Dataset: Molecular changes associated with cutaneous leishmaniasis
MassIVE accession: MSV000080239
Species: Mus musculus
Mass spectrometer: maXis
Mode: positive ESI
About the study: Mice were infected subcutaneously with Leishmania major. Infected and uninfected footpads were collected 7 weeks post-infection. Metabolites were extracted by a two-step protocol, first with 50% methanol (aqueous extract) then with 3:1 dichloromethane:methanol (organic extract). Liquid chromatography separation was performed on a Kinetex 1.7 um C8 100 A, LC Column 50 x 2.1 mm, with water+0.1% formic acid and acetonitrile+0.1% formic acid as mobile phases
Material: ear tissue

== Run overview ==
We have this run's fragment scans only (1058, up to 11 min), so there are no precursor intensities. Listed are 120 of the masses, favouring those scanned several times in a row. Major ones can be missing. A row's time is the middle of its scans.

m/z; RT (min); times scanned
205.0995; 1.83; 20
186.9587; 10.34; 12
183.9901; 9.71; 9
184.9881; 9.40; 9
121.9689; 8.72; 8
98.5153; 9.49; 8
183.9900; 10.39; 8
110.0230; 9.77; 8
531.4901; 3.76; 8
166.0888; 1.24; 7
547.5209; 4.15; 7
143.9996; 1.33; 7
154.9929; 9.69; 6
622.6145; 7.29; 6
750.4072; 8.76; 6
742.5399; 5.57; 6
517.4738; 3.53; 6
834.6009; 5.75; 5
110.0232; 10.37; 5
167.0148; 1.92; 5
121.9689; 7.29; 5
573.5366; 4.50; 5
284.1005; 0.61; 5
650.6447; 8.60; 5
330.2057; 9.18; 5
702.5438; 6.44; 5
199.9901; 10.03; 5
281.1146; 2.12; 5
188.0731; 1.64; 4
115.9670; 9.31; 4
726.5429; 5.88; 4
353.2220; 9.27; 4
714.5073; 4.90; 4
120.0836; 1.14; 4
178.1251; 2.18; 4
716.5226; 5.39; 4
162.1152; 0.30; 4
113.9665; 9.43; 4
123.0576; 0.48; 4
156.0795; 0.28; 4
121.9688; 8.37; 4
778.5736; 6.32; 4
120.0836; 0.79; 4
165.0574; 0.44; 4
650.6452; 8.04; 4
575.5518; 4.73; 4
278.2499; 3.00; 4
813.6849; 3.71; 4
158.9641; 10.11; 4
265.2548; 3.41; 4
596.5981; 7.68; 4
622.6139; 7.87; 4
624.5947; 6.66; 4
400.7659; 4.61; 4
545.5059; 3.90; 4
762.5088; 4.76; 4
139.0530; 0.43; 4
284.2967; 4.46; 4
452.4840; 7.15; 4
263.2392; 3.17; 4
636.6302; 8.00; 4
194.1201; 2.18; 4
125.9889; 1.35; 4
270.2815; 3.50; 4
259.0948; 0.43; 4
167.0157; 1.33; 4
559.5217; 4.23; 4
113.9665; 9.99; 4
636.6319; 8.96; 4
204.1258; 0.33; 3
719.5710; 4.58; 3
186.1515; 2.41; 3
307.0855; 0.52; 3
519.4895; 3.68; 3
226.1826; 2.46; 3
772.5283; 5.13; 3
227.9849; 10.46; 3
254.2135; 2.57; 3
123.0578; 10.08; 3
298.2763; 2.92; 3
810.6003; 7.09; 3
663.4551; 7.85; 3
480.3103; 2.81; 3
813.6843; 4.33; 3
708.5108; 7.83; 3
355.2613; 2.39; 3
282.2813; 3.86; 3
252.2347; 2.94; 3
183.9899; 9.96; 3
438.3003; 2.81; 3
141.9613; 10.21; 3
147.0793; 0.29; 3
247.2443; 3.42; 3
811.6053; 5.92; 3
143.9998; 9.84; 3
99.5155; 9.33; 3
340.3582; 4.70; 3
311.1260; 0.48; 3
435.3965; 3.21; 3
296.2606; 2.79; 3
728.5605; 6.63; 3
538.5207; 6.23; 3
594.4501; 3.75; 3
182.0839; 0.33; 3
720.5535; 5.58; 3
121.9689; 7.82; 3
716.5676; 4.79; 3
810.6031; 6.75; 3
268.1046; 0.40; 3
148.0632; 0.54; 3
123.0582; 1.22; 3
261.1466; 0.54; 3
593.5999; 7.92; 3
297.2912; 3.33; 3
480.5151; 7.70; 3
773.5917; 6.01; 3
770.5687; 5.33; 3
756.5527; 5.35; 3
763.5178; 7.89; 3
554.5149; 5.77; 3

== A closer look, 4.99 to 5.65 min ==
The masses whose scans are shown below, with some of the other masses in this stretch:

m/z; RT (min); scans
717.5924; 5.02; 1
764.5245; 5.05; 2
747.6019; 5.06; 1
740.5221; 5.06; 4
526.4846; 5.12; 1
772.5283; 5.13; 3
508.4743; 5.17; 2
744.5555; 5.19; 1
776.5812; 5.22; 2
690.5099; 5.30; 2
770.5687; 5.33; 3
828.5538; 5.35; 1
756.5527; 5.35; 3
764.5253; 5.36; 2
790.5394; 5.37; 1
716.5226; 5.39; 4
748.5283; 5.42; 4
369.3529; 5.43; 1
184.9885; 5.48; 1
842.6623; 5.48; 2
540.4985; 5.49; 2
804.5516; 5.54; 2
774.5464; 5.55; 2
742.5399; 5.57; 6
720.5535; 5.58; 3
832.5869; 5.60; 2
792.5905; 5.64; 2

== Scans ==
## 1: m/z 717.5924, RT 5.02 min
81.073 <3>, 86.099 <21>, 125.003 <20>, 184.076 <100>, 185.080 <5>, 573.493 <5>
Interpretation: [M]+ of SM 35:1;O2, C40H82N2O6P. Estimated probability 0.90.
Fragment ions:
  184.076: C12H10NO+

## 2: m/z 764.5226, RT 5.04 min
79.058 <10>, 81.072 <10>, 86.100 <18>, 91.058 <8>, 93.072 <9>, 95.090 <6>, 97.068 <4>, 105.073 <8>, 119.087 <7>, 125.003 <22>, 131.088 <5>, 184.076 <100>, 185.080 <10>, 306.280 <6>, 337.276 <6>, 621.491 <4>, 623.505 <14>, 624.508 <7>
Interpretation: Ion formula probably C43H75NO8P+. Estimated probability 0.76.
Fragment ions:
  624.508: C37H71NO4P+
  623.505: C41H67O4+
  337.276: C21H37O3+
  306.280: C20H36NO+
  184.076: C12H10NO+
  119.087: C9H11+

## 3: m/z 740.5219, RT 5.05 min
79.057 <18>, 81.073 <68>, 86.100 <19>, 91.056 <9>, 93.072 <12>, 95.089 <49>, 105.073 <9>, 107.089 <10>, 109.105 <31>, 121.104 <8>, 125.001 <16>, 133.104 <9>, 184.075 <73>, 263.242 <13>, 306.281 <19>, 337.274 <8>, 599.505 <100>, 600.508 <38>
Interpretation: Composition C41H75NO8P+; not identified further. A better scan would help confirm this. Estimated probability 0.98.
Fragment ions:
  599.505: C39H67O4+
  337.274: C21H37O3+
  306.281: C20H36NO+
  125.001: C2H6O4P+

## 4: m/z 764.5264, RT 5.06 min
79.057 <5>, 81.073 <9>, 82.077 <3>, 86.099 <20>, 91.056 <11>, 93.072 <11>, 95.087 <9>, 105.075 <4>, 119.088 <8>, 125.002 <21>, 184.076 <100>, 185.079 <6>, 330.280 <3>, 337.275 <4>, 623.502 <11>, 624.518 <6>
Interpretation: Composition C43H75NO8P+; not identified further. Estimated probability 0.97. Likely class: Glycerophospholipids. A better scan would help confirm this.
Fragment ions:
  337.275: C21H37O3+
  184.076: C12H10NO+
  95.087: C7H11+

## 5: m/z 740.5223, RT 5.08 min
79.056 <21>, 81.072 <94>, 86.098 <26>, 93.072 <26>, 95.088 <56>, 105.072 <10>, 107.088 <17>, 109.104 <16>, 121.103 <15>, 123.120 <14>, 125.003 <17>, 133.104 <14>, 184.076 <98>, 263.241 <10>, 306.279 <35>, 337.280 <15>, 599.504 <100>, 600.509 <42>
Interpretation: Composition C41H75NO8P+; not identified further. A better scan would help confirm this. Estimated probability 0.98.
Fragment ions:
  599.504: C39H67O4+
  306.279: C20H36NO+
  184.076: C12H10NO+
  79.056: C6H7+

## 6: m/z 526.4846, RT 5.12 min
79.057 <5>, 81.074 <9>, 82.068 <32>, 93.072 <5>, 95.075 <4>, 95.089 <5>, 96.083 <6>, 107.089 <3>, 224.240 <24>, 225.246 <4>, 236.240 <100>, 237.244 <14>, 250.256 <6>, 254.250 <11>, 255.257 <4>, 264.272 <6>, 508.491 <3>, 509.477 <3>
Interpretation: Composition C32H64NO4+; not identified further. Estimated probability 0.93.
Fragment ions:
  254.250: C16H32NO+
  236.240: C16H30N+
  224.240: C15H30N+

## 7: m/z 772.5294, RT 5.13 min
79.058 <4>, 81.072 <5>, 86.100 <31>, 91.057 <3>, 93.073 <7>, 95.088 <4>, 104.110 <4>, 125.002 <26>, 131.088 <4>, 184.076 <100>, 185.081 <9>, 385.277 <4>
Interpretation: Ion formula probably C45H75NO7P+. This ion alone may not settle the call. Estimated probability 0.53.
Fragment ions:
  184.076: C12H10NO+

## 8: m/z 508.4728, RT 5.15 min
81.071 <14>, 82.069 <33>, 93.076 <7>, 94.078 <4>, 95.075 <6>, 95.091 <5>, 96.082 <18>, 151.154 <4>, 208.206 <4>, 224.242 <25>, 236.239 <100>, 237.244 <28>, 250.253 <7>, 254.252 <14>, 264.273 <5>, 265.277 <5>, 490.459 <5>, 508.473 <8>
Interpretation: Composition C32H62NO3+; not identified further. Estimated probability 0.99.
Fragment ions:
  508.473: C32H62NO3+ precursor
  490.459: C32H60NO2+ (H2O lost)
  250.253: C17H32N+
  236.239: C16H30N+
  208.206: C14H26N+
  96.082: C6H10N+
  81.071: C6H9+

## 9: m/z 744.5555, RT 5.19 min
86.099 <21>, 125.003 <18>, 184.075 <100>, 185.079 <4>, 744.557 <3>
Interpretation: Composition C41H79NO8P+; not identified further. Estimated probability 0.99.

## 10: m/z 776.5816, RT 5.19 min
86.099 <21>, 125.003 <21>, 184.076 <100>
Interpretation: Likely formula C42H82NO9P ([M+H]+, ion C42H83NO9P+). Estimated probability 0.85.
Fragment ions:
  184.076: C12H10NO+

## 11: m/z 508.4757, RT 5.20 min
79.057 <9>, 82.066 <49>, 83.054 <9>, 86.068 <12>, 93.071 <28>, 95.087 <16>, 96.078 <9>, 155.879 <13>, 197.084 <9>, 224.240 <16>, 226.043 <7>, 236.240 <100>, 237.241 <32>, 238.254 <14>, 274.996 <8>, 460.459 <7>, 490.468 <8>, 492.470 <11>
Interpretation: Likely the lipid Cer 32:2;O2 (C32H61NO3, [M+H]+). Estimated probability 0.74.
Fragment ions:
  238.254: C16H32N+
  236.240: C16H30N+
  93.071: C7H9+
  82.066: C5H8N+

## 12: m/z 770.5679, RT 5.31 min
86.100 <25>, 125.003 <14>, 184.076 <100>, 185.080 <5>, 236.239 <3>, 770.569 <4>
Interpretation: Composition C43H81NO8P+; not identified further. Estimated probability 1.00. Likely class: Glycerophospholipids.
Fragment ions:
  770.569: C43H81NO8P+ precursor
  184.076: C12H10NO+

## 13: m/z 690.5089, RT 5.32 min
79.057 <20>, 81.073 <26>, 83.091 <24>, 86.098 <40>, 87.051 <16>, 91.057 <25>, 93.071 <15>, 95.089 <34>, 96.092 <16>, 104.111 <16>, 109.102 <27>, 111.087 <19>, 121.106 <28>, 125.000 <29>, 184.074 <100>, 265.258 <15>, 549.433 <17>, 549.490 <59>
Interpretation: Composition C37H73NO8P+; not identified further. Some main peaks are unassigned, so the spectrum may be mixed.

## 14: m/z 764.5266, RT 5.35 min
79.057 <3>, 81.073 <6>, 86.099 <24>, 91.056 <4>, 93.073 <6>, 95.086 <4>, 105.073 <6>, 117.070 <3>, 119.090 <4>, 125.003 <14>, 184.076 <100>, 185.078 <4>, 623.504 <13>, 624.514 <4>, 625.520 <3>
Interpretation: Ion formula probably C43H75NO8P+. Estimated probability 0.76.
Fragment ions:
  623.504: C41H67O4+
  184.076: C12H10NO+

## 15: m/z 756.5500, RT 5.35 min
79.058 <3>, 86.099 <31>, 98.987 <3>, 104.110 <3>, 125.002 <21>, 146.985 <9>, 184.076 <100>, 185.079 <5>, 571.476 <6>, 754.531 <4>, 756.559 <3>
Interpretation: [M+H]+ of PC 34:3, C42H78NO8P. Estimated probability 0.94.
Fragment ions:
  756.559: C42H79NO8P+ precursor
  571.476: C37H63O4+
  184.076: C12H10NO+
  146.985: C4H4O4P+

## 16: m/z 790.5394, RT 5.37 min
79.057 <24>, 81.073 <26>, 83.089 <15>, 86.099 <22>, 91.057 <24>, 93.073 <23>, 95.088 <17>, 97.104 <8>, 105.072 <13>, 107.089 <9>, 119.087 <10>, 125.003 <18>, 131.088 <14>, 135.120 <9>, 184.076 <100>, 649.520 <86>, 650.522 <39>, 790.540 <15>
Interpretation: Composition C45H77NO8P+; not identified further. Estimated probability 1.00. Likely class: Glycerophospholipids.
Fragment ions:
  790.540: C45H77NO8P+ precursor
  649.520: C43H69O4+
  184.076: C12H10NO+

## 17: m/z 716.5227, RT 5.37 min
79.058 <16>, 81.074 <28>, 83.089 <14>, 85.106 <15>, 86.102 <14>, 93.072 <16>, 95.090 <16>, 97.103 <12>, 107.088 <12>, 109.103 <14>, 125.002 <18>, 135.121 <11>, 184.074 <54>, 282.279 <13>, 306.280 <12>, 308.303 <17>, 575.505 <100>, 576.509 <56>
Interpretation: Composition C39H75NO8P+; not identified further. A better scan would help confirm this. Estimated probability 0.98.
Fragment ions:
  576.509: C33H71NO4P+
  575.505: C37H67O4+
  306.280: C20H36NO+
  282.279: C18H36NO+
  184.074: C5H15NO4P+

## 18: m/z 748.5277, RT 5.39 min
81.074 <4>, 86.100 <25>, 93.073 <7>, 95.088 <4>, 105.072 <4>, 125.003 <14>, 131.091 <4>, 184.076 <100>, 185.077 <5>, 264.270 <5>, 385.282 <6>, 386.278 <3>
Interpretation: Ion formula probably C43H75NO7P+. A better scan would help confirm this. Estimated probability 0.82.
Fragment ions:
  264.270: C18H34N+
  184.076: C12H10NO+

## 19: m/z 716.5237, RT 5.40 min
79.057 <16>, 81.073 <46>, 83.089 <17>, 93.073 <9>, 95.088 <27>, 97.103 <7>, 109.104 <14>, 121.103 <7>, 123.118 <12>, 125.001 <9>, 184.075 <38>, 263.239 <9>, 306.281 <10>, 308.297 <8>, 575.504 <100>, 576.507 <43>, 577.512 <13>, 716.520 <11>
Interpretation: Ion formula probably C39H75NO8P+. A better scan would help confirm this. Estimated probability 0.88.
Fragment ions:
  716.520: C39H75NO8P+ precursor
  575.504: C37H67O4+
  308.297: C20H38NO+
  306.281: C20H36NO+
  263.239: C18H31O+
  125.001: C2H6O4P+
  123.118: C9H15+
  121.103: C9H13+

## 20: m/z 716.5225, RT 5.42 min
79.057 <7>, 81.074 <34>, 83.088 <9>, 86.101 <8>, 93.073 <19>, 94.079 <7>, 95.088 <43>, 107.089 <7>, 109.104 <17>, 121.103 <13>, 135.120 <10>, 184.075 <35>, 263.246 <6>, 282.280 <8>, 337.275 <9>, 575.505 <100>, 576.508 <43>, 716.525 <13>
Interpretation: Ion formula probably C39H75NO8P+. A better scan would help confirm this. Estimated probability 0.88.
Fragment ions:
  716.525: C39H75NO8P+ precursor
  575.505: C37H67O4+
  337.275: C21H37O3+
  282.280: C18H36NO+

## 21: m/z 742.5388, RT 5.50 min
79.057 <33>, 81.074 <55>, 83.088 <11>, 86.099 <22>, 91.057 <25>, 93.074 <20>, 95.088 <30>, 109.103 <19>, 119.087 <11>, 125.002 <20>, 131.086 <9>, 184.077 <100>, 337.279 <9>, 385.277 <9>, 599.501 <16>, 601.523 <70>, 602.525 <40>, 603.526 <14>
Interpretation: Composition C39H78NNaO8P+; not identified further. This ion alone may not settle the call. Estimated probability 0.94.
Fragment ions:
  602.525: C35H73NO4P+
  601.523: C37H70NaO4+
  385.277: C25H37O3+
  184.077: C12H10NO+
  131.086: C10H11+

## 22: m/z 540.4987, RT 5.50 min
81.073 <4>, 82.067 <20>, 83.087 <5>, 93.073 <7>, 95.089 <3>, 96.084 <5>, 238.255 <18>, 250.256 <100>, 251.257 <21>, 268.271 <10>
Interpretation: Composition C33H66NO4+; not identified further. A better scan would help confirm this. Some main peaks are unassigned, so the spectrum may be mixed.

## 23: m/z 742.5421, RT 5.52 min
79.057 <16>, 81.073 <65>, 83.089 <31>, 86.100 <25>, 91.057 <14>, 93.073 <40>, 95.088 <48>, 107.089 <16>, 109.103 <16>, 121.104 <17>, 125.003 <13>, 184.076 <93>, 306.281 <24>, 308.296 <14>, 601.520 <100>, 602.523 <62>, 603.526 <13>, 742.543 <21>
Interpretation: Ion formula probably C39H78NNaO8P+. This ion alone may not settle the call.

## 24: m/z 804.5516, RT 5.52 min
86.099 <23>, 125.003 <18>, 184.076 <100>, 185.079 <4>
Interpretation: Fragments are those of a phosphatidylcholine. Mass fits PC 38:7, C46H78NO8P, as [M+H]+. Only the total of carbons and double bonds is known.
Fragment ions:
  184.076: C12H10NO+

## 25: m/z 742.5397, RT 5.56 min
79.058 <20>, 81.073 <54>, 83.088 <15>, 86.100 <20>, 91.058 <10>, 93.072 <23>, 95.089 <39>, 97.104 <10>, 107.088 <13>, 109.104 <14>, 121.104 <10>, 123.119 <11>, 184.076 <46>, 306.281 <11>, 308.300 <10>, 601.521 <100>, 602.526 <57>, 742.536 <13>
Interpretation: Composition C39H78NNaO8P+; not identified further. This ion alone may not settle the call. Some main peaks are unassigned, so the spectrum may be mixed.

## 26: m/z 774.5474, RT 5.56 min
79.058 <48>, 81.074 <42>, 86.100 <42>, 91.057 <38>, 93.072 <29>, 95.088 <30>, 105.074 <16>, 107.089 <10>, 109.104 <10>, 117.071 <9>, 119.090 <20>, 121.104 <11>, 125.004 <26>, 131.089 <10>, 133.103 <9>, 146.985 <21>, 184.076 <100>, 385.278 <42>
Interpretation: Ion formula probably C45H77NO7P+. Some main peaks are unassigned, so the spectrum may be mixed.

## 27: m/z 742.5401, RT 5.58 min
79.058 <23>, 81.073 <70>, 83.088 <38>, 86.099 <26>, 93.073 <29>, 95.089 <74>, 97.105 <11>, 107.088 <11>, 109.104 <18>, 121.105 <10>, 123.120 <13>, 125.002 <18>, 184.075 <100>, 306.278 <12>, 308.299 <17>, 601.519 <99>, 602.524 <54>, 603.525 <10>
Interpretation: Composition C41H77NO8P+; not identified further. A better scan would help confirm this. Some main peaks are unassigned, so the spectrum may be mixed.

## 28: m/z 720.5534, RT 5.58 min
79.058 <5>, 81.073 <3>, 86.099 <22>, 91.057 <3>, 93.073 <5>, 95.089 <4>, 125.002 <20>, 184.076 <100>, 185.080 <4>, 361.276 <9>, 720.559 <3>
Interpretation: Composition C39H79NO8P+; not identified further. Estimated probability 1.00.
Fragment ions:
  720.559: C39H79NO8P+ precursor
  361.276: C23H37O3+
  184.076: C12H10NO+

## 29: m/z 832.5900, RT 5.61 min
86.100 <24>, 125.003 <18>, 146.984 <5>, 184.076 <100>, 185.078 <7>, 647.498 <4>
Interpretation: Likely formula C48H82NO8P ([M+H]+, ion C48H83NO8P+). A better scan would help confirm this. Estimated probability 0.92.
Fragment ions:
  647.498: C36H72O7P+
  184.076: C12H10NO+
  146.984: C4H4O4P+

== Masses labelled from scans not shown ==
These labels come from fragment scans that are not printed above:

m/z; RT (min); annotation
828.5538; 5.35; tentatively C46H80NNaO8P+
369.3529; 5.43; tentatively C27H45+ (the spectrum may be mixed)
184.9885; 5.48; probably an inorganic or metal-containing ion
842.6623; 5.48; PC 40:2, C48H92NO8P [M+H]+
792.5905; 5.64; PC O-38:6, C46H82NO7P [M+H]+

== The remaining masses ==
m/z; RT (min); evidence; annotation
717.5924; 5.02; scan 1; SM 35:1;O2, C40H82N2O6P [M]+
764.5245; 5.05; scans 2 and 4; tentatively C43H75NO8P+
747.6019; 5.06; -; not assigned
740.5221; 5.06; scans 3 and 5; probably C41H75NO8P+
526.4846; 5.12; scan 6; C32H64NO4+
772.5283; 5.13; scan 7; tentatively C45H75NO7P+
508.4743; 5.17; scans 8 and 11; likely Cer 32:2;O2, C32H61NO3 [M+H]+
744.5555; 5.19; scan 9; C41H79NO8P+
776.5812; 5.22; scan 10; probably C42H82NO9P [M+H]+
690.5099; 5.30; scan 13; probably C37H73NO8P+ (the spectrum may be mixed)
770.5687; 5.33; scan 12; C43H81NO8P+
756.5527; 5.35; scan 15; PC 34:3, C42H78NO8P [M+H]+
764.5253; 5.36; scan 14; tentatively C43H75NO8P+
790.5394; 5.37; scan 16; C45H77NO8P+
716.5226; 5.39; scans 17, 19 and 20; probably C39H75NO8P+
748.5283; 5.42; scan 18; tentatively C43H75NO7P+
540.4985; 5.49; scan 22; probably C33H66NO4+ (the spectrum may be mixed)
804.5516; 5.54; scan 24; PC 38:7, C46H78NO8P [M+H]+
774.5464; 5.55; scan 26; tentatively C45H77NO7P+ (the spectrum may be mixed)
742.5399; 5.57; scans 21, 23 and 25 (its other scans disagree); probably C39H78NNaO8P+
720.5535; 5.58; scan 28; C39H79NO8P+
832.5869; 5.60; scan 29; probably C48H82NO8P [M+H]+